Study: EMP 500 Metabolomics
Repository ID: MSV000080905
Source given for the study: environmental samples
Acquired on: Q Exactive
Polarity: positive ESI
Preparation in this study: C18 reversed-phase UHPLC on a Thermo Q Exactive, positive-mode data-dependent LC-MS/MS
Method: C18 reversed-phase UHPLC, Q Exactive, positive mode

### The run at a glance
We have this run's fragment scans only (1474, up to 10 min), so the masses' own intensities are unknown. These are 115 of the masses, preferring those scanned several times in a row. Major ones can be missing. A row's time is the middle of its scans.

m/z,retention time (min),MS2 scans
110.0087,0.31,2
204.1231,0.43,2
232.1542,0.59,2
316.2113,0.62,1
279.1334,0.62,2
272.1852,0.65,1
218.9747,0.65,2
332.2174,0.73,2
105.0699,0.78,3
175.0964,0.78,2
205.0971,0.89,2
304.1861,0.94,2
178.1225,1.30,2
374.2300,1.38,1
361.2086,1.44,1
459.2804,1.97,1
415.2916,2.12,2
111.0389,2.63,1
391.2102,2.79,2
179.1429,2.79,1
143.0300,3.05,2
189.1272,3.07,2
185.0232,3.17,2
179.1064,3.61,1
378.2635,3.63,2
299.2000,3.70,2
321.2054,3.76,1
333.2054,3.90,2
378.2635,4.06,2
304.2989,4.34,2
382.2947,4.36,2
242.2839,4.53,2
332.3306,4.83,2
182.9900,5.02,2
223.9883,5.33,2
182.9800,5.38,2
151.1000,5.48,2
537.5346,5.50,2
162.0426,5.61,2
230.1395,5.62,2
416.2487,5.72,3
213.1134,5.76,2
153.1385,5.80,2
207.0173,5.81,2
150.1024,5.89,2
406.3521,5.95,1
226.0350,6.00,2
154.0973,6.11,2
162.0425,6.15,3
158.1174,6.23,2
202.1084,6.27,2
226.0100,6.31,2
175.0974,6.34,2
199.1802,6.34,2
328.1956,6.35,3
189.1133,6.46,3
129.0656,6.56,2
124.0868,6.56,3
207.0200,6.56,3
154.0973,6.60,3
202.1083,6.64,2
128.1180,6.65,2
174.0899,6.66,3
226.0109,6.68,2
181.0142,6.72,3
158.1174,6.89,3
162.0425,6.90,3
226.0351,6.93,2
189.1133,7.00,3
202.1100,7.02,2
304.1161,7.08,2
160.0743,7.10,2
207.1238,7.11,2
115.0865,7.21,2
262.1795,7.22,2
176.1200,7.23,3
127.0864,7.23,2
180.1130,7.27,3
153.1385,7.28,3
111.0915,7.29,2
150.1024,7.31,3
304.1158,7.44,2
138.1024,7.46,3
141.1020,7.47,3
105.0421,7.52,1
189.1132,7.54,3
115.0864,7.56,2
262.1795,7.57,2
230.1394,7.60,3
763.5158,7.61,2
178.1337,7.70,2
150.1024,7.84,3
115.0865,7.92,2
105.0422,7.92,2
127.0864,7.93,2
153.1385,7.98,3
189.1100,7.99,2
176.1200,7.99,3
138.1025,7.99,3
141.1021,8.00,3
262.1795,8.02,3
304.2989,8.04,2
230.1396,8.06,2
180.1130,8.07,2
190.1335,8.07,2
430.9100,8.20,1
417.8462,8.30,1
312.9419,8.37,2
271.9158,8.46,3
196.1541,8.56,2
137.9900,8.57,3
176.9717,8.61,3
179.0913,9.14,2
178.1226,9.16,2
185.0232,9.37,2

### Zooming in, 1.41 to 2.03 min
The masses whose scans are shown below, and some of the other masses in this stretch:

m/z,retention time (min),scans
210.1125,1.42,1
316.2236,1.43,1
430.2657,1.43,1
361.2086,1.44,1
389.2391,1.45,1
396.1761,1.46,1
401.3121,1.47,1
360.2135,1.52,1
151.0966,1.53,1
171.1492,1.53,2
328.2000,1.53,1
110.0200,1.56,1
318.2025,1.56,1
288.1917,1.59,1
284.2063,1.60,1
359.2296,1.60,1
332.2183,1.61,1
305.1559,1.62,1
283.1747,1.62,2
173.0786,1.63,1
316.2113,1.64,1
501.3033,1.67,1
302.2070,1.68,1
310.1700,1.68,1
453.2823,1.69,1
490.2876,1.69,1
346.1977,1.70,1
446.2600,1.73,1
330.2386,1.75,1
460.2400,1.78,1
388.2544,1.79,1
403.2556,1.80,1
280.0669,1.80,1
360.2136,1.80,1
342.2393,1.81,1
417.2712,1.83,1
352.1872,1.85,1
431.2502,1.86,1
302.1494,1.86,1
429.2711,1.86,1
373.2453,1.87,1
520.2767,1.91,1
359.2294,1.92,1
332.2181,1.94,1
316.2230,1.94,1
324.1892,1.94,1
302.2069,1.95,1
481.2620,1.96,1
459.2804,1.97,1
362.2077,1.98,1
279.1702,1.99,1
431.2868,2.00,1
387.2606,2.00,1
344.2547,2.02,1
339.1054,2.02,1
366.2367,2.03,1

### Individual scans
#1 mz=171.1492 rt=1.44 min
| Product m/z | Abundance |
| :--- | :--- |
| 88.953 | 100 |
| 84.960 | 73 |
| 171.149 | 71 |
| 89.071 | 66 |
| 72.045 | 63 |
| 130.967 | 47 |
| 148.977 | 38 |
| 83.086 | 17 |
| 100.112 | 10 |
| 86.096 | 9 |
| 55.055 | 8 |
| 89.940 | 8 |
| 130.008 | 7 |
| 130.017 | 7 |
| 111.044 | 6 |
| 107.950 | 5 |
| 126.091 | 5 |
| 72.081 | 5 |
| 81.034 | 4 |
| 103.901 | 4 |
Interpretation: Ion C9H19N2O+, likely [M+H]+ of C9H18N2O; structure open. Some main peaks are unassigned, so the spectrum may be mixed.

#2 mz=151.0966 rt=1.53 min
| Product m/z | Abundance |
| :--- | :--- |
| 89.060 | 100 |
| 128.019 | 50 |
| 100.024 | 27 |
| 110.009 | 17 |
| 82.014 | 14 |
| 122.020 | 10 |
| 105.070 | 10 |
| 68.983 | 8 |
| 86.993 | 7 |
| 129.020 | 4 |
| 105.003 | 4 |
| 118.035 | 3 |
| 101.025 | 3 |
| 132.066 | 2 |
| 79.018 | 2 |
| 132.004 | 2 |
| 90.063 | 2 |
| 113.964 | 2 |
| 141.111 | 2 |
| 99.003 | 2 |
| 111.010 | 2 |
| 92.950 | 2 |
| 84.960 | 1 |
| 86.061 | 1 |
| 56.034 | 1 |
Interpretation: Likely Triethylene glycol, OCCOCCOCCO (C6H14O4, [M+H]+). Some main peaks are unassigned, so the spectrum may be mixed.

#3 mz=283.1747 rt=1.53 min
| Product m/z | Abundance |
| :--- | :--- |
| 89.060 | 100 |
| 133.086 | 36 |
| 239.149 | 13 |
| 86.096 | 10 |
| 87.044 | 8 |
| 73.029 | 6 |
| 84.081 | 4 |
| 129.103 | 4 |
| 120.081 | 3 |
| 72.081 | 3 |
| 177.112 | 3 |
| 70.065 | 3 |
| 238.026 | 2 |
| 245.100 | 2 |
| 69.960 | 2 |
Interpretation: Low-mass fragments fit 89.060 C4H9O2+, 86.096 C5H12N+, 73.029 C3H5O2+. Possible markers: 89.060 (polyethylene glycol unit). No confident formula. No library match.

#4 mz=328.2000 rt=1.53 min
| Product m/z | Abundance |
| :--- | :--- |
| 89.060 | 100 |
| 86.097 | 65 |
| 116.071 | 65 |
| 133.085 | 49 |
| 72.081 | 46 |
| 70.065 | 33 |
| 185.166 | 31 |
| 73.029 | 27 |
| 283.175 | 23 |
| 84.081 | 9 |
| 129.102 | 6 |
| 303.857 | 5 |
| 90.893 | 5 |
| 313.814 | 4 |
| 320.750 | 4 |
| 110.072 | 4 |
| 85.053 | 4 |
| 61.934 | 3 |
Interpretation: Low-mass fragments fit 129.102 C6H13N2O+, 116.071 C5H10NO2+, 89.060 C4H9O2+, 86.097 C5H12N+, 84.081 C5H10N+, 73.029 C3H5O2+, 72.081 C4H10N+, 70.065 C4H8N+. Possible markers: 89.060 (polyethylene glycol unit), 86.097 (leucine or isoleucine immonium), 70.065 (proline immonium). No confident formula. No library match.

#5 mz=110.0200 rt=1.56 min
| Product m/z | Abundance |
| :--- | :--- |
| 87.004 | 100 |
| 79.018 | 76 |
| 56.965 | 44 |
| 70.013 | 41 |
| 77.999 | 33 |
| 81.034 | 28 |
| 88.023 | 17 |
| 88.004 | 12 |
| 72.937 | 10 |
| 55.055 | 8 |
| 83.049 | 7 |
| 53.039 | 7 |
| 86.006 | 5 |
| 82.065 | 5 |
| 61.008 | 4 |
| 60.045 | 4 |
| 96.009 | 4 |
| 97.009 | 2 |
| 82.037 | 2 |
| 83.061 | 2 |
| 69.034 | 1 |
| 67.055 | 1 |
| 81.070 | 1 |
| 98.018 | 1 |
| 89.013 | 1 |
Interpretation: Reads as inorganic or metal-containing ion. A better scan would help confirm this.

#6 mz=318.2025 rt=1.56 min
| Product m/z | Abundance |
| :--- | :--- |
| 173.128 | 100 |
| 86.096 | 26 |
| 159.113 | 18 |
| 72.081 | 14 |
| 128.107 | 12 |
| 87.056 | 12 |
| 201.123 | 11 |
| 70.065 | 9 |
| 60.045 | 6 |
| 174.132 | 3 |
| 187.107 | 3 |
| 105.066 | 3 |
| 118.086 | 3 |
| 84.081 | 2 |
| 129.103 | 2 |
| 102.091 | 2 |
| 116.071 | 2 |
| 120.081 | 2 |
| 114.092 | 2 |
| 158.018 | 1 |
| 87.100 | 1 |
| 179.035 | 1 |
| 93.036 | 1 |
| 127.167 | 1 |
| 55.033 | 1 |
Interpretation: Ion C14H28N3O5+, likely [M+H]+ of C14H27N3O5; structure open.
Annotated peaks: 60.045 C2H6NO+ | 70.065 C4H8N+ | 72.081 C4H10N+ | 86.096 C5H12N+ | 87.056 C3H7N2O+ | 128.107 C7H14NO+ | 159.113 C7H15N2O2+ | 173.128 C8H17N2O2+ | 201.123 C9H17N2O3+
Chance of each structure for C14H27N3O5 [M+H]+: Ser-Val-Ile, CCC(C)C(NC(=O)C(NC(=O)C(N)CO)C(C)C)C(=O)O (0.20) | Ser-Val-Leu, CC(C)CC(NC(=O)C(NC(=O)C(N)CO)C(C)C)C(=O)O (0.15) | Ser-Leu-Val, CC(C)CC(NC(=O)C(N)CO)C(=O)NC(C(=O)O)C(C)C (0.07) | something else (0.58)

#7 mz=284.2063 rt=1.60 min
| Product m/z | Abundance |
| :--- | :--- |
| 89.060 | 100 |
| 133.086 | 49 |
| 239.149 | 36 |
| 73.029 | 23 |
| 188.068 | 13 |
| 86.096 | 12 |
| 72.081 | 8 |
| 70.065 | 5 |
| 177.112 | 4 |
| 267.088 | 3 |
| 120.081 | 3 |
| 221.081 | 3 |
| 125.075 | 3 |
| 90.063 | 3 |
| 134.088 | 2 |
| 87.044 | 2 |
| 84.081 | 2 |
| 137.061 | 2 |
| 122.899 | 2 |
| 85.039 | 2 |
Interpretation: Ion C12H30NO6+, likely [M+NH4]+ of C12H26O6; structure open.
Annotated peaks: 73.029 C3H5O2+ | 89.060 C4H9O2+ | 133.086 C6H13O3+ | 239.149 C10H23O6+ (loss of C2H7N)
Chance of each structure for C12H26O6 [M+NH4]+: 3,6,9,12,15-Pentaoxaheptadecan-1-ol, CCOCCOCCOCCOCCOCCO (0.54) | something else (0.46)

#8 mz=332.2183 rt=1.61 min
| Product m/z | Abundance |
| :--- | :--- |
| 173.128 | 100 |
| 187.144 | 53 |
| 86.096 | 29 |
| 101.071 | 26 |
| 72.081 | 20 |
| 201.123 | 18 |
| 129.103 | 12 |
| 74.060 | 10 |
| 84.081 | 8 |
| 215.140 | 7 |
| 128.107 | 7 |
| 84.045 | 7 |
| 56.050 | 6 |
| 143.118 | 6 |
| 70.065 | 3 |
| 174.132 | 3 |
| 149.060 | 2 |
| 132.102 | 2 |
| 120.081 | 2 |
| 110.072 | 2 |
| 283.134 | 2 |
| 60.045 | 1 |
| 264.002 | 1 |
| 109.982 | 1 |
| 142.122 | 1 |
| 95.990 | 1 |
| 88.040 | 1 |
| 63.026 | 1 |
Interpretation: Ion C15H30N3O5+, likely [M+H]+ of C15H29N3O5; structure open.
Annotated peaks: 56.050 C3H6N+ | 72.081 C4H10N+ | 74.060 C3H8NO+ | 84.045 C4H6NO+ | 84.081 C5H10N+ | 86.096 C5H12N+ | 101.071 C4H9N2O+ | 128.107 C7H14NO+ | 129.103 C6H13N2O+ | 143.118 C7H15N2O+ | 173.128 C8H17N2O2+ | 187.144 C9H19N2O2+ | 201.123 C9H17N2O3+ | 215.140 C10H19N2O3+
Chance of each structure for C15H29N3O5 [M+H]+: Thr-Val-Leu, CC(C)CC(NC(=O)C(NC(=O)C(N)C(C)O)C(C)C)C(=O)O (0.20) | Thr-Val-Ile, CCC(C)C(NC(=O)C(NC(=O)C(N)C(C)O)C(C)C)C(=O)O (0.14) | something else (0.66)

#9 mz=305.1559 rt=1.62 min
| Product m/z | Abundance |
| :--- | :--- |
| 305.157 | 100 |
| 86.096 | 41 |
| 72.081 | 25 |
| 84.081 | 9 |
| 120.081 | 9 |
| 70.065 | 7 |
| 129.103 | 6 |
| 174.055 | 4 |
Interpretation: Low-mass fragments fit 86.096 C5H12N+, 84.081 C5H10N+, 72.081 C4H10N+, 70.065 C4H8N+. Possible markers: 86.096 (leucine or isoleucine immonium), 84.081 (lysine or pipecolate immonium), 70.065 (proline immonium). No confident formula. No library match.

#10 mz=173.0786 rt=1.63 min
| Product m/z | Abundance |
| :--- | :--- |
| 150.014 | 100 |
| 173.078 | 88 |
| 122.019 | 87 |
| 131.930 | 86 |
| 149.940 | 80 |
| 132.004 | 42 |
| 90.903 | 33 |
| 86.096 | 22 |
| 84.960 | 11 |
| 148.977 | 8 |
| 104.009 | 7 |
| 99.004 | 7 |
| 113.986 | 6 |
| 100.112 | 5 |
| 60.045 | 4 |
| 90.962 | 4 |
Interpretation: No confident formula. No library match.

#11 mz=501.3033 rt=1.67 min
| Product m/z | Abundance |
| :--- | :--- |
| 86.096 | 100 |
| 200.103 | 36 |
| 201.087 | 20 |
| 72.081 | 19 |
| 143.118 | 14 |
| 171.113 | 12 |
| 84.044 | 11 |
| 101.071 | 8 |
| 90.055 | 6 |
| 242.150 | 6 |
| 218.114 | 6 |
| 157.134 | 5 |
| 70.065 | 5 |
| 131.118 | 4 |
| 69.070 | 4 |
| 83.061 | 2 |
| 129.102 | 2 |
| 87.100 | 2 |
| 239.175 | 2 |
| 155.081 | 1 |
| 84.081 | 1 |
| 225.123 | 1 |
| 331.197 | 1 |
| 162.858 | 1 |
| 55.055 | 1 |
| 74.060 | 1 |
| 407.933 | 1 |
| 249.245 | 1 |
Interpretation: Best ion formula, uncertain: C22H41N6O7+. Likely class: Carboxylic acids and derivatives.
Annotated peaks: 69.070 C5H9+ | 70.065 C4H8N+ | 72.081 C4H10N+ | 84.044 C4H6NO+ | 86.096 C5H12N+ | 90.055 C3H8NO2+ | 101.071 C4H9N2O+ | 131.118 C6H15N2O+ | 143.118 C7H15N2O+ | 157.134 C8H17N2O+ | 171.113 C8H15N2O2+ | 200.103 C8H14N3O3+ | 201.087 C8H13N2O4+ | 218.114 C8H16N3O4+ | 242.150 C11H20N3O3+

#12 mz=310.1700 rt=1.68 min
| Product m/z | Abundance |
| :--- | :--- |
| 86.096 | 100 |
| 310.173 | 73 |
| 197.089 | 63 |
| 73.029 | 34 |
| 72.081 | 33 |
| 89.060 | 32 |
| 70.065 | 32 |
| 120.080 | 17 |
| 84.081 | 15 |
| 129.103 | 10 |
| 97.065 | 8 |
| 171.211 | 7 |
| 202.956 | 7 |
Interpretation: Low-mass fragments fit 171.211 C12H27+, 129.103 C6H13N2O+, 89.060 C4H9O2+, 86.096 C5H12N+, 84.081 C5H10N+, 73.029 C3H5O2+, 72.081 C4H10N+, 70.065 C4H8N+. Possible markers: 89.060 (polyethylene glycol unit), 86.096 (leucine or isoleucine immonium), 70.065 (proline immonium). No confident formula. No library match.

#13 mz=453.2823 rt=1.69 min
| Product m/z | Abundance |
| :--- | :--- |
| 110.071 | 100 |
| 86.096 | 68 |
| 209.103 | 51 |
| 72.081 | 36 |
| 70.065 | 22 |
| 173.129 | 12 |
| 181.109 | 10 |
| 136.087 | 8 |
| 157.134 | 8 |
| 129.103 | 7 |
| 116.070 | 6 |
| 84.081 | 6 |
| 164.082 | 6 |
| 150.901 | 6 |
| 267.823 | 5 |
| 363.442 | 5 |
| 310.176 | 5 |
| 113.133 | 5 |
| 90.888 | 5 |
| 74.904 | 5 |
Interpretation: Ion C21H37N6O5+, likely [M+H]+ of C21H36N6O5; structure open. Likely class: Polypeptides.
Annotated peaks: 70.065 C4H8N+ | 72.081 C4H10N+ | 84.081 C5H10N+ | 86.096 C5H12N+ | 110.071 C5H8N3+ | 113.133 C8H17+ | 116.070 C5H10NO2+ | 129.103 C6H13N2O+ | 136.087 C7H10N3+ | 157.134 C8H17N2O+ | 164.082 C8H10N3O+ | 173.129 C8H17N2O2+ | 181.109 C8H13N4O+ | 209.103 C9H13N4O2+ | 310.176 C15H24N3O4+

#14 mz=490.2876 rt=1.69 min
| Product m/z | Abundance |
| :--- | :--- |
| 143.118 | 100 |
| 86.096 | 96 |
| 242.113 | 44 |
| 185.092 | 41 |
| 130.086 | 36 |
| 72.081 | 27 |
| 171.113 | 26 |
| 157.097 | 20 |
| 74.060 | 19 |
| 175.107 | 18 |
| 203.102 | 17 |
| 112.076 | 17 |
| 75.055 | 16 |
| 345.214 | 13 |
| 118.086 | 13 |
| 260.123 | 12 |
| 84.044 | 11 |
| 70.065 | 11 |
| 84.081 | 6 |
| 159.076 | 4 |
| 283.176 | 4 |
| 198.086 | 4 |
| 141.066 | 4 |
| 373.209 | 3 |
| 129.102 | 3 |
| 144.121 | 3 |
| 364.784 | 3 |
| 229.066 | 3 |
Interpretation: Ion C21H40N5O8+, likely [M+H]+ of C21H39N5O8; structure open.
Annotated peaks: 70.065 C4H8N+ | 72.081 C4H10N+ | 74.060 C3H8NO+ | 75.055 C2H7N2O+ | 84.044 C4H6NO+ | 84.081 C5H10N+ | 86.096 C5H12N+ | 112.076 C6H10NO+ | 118.086 C5H12NO2+ | 130.086 C6H12NO2+ | 143.118 C7H15N2O+ | 157.097 C7H13N2O2+ | 159.076 C6H11N2O3+ | 171.113 C8H15N2O2+ | 175.107 C7H15N2O3+ | 185.092 C8H13N2O3+ | 203.102 C8H15N2O4+ | 242.113 C10H16N3O4+ | 260.123 C10H18N3O5+ | 345.214 C15H29N4O5+

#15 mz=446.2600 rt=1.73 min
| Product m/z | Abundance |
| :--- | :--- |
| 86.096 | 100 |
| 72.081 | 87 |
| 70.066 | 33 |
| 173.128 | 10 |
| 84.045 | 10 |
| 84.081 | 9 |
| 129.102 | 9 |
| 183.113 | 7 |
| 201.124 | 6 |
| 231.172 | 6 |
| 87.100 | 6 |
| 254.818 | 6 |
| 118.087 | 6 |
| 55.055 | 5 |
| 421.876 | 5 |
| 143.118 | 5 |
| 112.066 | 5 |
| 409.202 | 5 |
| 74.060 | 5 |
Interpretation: Ion C19H36N5O7+, likely [M+H]+ of C19H35N5O7; structure open. A better scan would help confirm this.
Annotated peaks: 55.055 C4H7+ | 70.066 C4H8N+ | 72.081 C4H10N+ | 74.060 C3H8NO+ | 84.045 C4H6NO+ | 84.081 C5H10N+ | 86.096 C5H12N+ | 118.087 C5H12NO2+ | 129.102 C6H13N2O+ | 143.118 C7H15N2O+ | 173.128 C8H17N2O2+ | 183.113 C9H15N2O2+

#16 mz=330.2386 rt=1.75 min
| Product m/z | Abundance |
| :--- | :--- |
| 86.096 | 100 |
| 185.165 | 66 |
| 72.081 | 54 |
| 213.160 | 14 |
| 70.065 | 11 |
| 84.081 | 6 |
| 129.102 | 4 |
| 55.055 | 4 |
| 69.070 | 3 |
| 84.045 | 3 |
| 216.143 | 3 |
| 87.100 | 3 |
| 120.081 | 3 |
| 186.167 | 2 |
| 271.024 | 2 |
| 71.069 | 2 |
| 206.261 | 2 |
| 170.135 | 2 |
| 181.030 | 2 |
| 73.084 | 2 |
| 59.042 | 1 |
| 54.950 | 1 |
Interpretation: Ion C16H32N3O4+, likely [M+H]+ of C16H31N3O4; structure open.
Annotated peaks: 70.065 C4H8N+ | 72.081 C4H10N+ | 84.081 C5H10N+ | 86.096 C5H12N+ | 129.102 C6H13N2O+ | 185.165 C10H21N2O+ | 213.160 C11H21N2O2+
Chance of each structure for C16H31N3O4 [M+H]+: Leu-Val-Val, CC(C)CC(N)C(=O)NC(C(=O)NC(C(=O)O)C(C)C)C(C)C (0.11) | Ile-Val-Val, CCC(C)C(N)C(=O)NC(C(=O)NC(C(=O)O)C(C)C)C(C)C (0.05) | Val-Ile-Val, CCC(C)C(NC(=O)C(N)C(C)C)C(=O)NC(C(=O)O)C(C)C (0.05) | Val-Leu-Val, CC(C)CC(NC(=O)C(N)C(C)C)C(=O)NC(C(=O)O)C(C)C (0.03) | something else (0.76)

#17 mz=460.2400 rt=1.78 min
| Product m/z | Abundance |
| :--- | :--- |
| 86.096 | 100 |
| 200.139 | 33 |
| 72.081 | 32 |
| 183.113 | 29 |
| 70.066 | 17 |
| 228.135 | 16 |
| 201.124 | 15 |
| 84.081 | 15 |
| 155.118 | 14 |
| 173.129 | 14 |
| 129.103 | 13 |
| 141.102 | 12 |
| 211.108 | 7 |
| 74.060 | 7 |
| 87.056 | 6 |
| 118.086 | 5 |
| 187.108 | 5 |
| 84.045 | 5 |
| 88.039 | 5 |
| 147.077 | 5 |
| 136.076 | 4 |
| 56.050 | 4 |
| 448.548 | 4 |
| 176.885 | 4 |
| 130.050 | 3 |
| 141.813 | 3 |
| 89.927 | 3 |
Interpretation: Ion C19H34N5O8+, likely [M+H]+ of C19H33N5O8; structure open. Likely class: Polypeptides.
Annotated peaks: 56.050 C3H6N+ | 70.066 C4H8N+ | 72.081 C4H10N+ | 74.060 C3H8NO+ | 84.045 C4H6NO+ | 84.081 C5H10N+ | 86.096 C5H12N+ | 87.056 C3H7N2O+ | 88.039 C3H6NO2+ | 118.086 C5H12NO2+ | 129.103 C6H13N2O+ | 136.076 C8H10NO+ | 141.102 C7H13N2O+ | 147.077 C5H11N2O3+ | 155.118 C8H15N2O+ | 173.129 C8H17N2O2+ | 183.113 C9H15N2O2+ | 187.108 C8H15N2O3+ | 200.139 C9H18N3O2+ | 201.124 C9H17N2O3+ | 211.108 C10H15N2O3+ | 228.135 C10H18N3O3+

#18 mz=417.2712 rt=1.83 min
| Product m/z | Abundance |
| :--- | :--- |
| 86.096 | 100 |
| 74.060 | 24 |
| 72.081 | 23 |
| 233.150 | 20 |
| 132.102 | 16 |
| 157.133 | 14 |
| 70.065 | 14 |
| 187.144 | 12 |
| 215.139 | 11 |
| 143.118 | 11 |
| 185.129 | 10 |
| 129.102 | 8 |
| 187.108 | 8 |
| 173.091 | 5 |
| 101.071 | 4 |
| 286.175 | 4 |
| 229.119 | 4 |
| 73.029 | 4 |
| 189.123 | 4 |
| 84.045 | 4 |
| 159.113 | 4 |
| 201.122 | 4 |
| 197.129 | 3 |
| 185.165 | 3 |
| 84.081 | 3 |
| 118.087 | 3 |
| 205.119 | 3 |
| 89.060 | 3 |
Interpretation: Ion C19H37N4O6+, likely [M+H]+ of C19H36N4O6; structure open. Likely class: Polypeptides.
Annotated peaks: 70.065 C4H8N+ | 72.081 C4H10N+ | 74.060 C3H8NO+ | 86.096 C5H12N+ | 101.071 C4H9N2O+ | 129.102 C6H13N2O+ | 132.102 C6H14NO2+ | 143.118 C7H15N2O+ | 157.133 C8H17N2O+ | 173.091 C7H13N2O3+ | 185.129 C9H17N2O2+ | 187.108 C8H15N2O3+ | 187.144 C9H19N2O2+ | 215.139 C10H19N2O3+ | 233.150 C10H21N2O4+

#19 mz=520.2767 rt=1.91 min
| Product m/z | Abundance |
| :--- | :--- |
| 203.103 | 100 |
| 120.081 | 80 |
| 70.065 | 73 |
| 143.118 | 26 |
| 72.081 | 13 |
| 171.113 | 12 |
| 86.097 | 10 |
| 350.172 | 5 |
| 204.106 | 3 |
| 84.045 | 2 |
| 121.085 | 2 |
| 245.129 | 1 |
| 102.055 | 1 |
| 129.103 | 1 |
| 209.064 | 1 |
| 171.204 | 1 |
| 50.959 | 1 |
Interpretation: Ion C25H38N5O7+, likely [M+H]+ of C25H37N5O7; structure open.
Annotated peaks: 70.065 C4H8N+ | 72.081 C4H10N+ | 86.097 C5H12N+ | 120.081 C8H10N+ | 143.118 C7H15N2O+ | 171.113 C8H15N2O2+ | 203.103 C8H15N2O4+ | 350.172 C17H24N3O5+
Chance of each structure for C25H37N5O7 [M+H]+: CC(N)C(=O)NC(C(=O)NC(Cc1ccccc1)C(=O)N1CCCC1C(=O)NC(CO)C(=O)O)C(C)C (in silico) (0.14) | something else (0.86)

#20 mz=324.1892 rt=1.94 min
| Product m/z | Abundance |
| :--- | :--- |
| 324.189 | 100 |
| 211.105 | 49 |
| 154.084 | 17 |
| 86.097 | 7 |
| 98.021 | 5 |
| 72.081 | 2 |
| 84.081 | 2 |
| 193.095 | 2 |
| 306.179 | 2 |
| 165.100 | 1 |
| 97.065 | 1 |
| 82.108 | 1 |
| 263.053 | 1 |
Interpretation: Ion C14H27N3NaO4+, likely [M+Na]+ of C14H27N3O4; structure open.
Annotated peaks: 72.081 C4H10N+ | 86.097 C5H12N+ | 98.021 C2H5NNaO2+ | 154.084 C6H13NNaO2+ | 211.105 C8H16N2NaO3+ | 324.189 precursor

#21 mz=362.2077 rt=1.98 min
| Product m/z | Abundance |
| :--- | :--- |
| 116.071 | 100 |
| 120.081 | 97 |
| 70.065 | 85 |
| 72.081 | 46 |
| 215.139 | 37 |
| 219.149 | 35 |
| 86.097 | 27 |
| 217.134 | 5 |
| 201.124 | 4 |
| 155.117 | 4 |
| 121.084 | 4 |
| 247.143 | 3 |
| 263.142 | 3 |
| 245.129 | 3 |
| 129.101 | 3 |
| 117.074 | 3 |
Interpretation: Ion C19H28N3O4+, likely [M+H]+ of C19H27N3O4; structure open. Likely class: Carboxylic acids and derivatives.
Annotated peaks: 70.065 C4H8N+ | 72.081 C4H10N+ | 86.097 C5H12N+ | 116.071 C5H10NO2+ | 120.081 C8H10N+ | 215.139 C10H19N2O3+ | 217.134 C13H17N2O+ | 219.149 C13H19N2O+
Chance of each structure for C19H27N3O4 [M+H]+: NCCCCC(=O)NC(Cc1ccccc1)C(=O)N1CCCC1C(=O)O (in silico) (0.17) | Val-Phe-Pro, CC(C)C(N)C(=O)NC(Cc1ccccc1)C(=O)N1CCCC1C(=O)O (0.04) | something else (0.79)

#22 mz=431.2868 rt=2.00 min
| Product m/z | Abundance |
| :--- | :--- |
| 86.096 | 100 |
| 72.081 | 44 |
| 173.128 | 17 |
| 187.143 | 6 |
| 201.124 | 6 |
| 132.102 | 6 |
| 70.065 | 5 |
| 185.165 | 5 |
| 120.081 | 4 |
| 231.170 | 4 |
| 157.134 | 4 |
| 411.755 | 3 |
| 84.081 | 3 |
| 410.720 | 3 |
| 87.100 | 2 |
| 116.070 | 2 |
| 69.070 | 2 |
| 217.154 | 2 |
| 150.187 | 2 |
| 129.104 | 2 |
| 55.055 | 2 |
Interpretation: Ion C20H39N4O6+, likely [M+H]+ of C20H38N4O6; structure open.
Annotated peaks: 70.065 C4H8N+ | 72.081 C4H10N+ | 86.096 C5H12N+ | 120.081 C8H10N+ | 132.102 C6H14NO2+ | 173.128 C8H17N2O2+ | 185.165 C10H21N2O+ | 187.143 C9H19N2O2+ | 201.124 C9H17N2O3+

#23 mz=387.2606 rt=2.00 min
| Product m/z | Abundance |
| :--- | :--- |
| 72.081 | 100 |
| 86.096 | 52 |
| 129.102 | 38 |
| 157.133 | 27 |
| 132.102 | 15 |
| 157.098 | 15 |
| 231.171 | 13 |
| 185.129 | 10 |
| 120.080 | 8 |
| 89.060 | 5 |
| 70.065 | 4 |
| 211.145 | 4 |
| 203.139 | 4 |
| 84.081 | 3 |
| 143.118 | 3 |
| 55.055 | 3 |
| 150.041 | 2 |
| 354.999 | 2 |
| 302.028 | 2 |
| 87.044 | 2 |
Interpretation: Ion C18H35N4O5+, likely [M+H]+ of C18H34N4O5; structure open. Likely class: Polypeptides.
Annotated peaks: 70.065 C4H8N+ | 72.081 C4H10N+ | 86.096 C5H12N+ | 120.080 C8H10N+ | 129.102 C6H13N2O+ | 132.102 C6H14NO2+ | 157.098 C7H13N2O2+ | 157.133 C8H17N2O+ | 185.129 C9H17N2O2+ | 203.139 C9H19N2O3+ | 231.171 C11H23N2O3+
Chance of each structure for C18H34N4O5 [M+H]+: CCC(C)C(NC(=O)C(NC(=O)C(NC(=O)CN)C(C)C)C(C)C)C(=O)O (in silico) (0.08) | CC(C)CC(NC(=O)C(NC(=O)C(NC(=O)CN)C(C)C)C(C)C)C(=O)O (in silico) (0.03) | something else (0.89)

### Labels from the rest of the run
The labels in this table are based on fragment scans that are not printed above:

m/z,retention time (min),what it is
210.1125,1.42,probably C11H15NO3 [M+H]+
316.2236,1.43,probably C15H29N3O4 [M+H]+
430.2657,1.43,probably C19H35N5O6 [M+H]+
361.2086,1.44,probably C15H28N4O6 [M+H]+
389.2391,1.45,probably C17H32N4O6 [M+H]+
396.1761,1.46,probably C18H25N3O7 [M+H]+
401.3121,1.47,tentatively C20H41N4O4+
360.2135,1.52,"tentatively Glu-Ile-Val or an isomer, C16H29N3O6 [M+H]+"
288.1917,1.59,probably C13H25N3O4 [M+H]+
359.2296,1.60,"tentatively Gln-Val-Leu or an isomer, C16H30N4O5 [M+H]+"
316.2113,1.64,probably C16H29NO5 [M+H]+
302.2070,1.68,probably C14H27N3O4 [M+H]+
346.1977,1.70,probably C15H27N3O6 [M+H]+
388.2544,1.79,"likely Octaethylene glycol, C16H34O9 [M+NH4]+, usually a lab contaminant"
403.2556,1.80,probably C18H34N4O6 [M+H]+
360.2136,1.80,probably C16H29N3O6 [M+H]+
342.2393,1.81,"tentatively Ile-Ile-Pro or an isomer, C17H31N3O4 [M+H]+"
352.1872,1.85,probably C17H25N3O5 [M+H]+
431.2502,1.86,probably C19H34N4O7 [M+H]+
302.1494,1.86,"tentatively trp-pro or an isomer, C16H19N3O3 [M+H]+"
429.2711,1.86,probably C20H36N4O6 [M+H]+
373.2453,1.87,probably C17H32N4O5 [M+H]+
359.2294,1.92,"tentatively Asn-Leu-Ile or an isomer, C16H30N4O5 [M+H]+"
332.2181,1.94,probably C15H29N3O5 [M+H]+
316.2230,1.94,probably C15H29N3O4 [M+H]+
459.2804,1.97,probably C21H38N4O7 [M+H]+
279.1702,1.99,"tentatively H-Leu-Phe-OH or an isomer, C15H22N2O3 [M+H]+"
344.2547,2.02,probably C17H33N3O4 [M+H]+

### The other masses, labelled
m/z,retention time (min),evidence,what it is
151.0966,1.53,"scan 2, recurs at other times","likely Triethylene glycol, C6H14O4 [M+H]+ (the spectrum may be mixed), usually a lab contaminant (perhaps background, or a peak's tail)"
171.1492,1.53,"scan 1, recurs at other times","probably C9H18N2O [M+H]+ (the spectrum may be mixed) (perhaps background, or a peak's tail)"
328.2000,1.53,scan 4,unknown
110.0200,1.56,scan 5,probably an inorganic or metal-containing ion
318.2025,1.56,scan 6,probably C14H27N3O5 [M+H]+
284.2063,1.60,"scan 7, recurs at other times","probably C12H26O6 [M+NH4]+ (perhaps background, or a peak's tail)"
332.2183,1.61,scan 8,probably C15H29N3O5 [M+H]+
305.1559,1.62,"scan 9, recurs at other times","unknown (perhaps background, or a peak's tail)"
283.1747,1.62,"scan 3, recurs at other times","unknown (perhaps background, or a peak's tail)"
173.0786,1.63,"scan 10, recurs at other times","unknown (perhaps background, or a peak's tail)"
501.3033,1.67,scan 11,tentatively C22H41N6O7+
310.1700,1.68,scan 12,unknown
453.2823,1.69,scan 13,probably C21H36N6O5 [M+H]+
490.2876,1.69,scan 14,probably C21H39N5O8 [M+H]+
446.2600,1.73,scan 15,probably C19H35N5O7 [M+H]+
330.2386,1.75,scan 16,probably C16H31N3O4 [M+H]+
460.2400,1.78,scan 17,probably C19H33N5O8 [M+H]+
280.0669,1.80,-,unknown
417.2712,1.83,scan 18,probably C19H36N4O6 [M+H]+
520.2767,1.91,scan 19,probably C25H37N5O7 [M+H]+
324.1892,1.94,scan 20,probably C14H27N3O4 [M+Na]+
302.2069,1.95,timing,probably [M+H]+ of the molecule that gives 324.1892 (C14H27N3O4)
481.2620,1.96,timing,probably [M+Na]+ of the molecule that gives 459.2804 (C21H38N4O7)
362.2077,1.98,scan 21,probably C19H27N3O4 [M+H]+
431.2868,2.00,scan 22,probably C20H38N4O6 [M+H]+
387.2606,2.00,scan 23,probably C18H34N4O5 [M+H]+
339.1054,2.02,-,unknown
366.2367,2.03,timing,probably [M+Na]+ of the molecule that gives 344.2547 (C17H33N3O4)

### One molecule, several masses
- At 1.94 min, 2 masses probably come from one molecule, C14H27N3O4: 324.1892 [M+Na]+ and 302.2069 [M+H]+.
- At 1.97 min, 2 masses probably come from one molecule, C21H38N4O7: 459.2804 [M+H]+ and 481.2620 [M+Na]+.
- At 2.02 min, 2 masses probably come from one molecule, C17H33N3O4: 344.2547 [M+H]+ and 366.2367 [M+Na]+.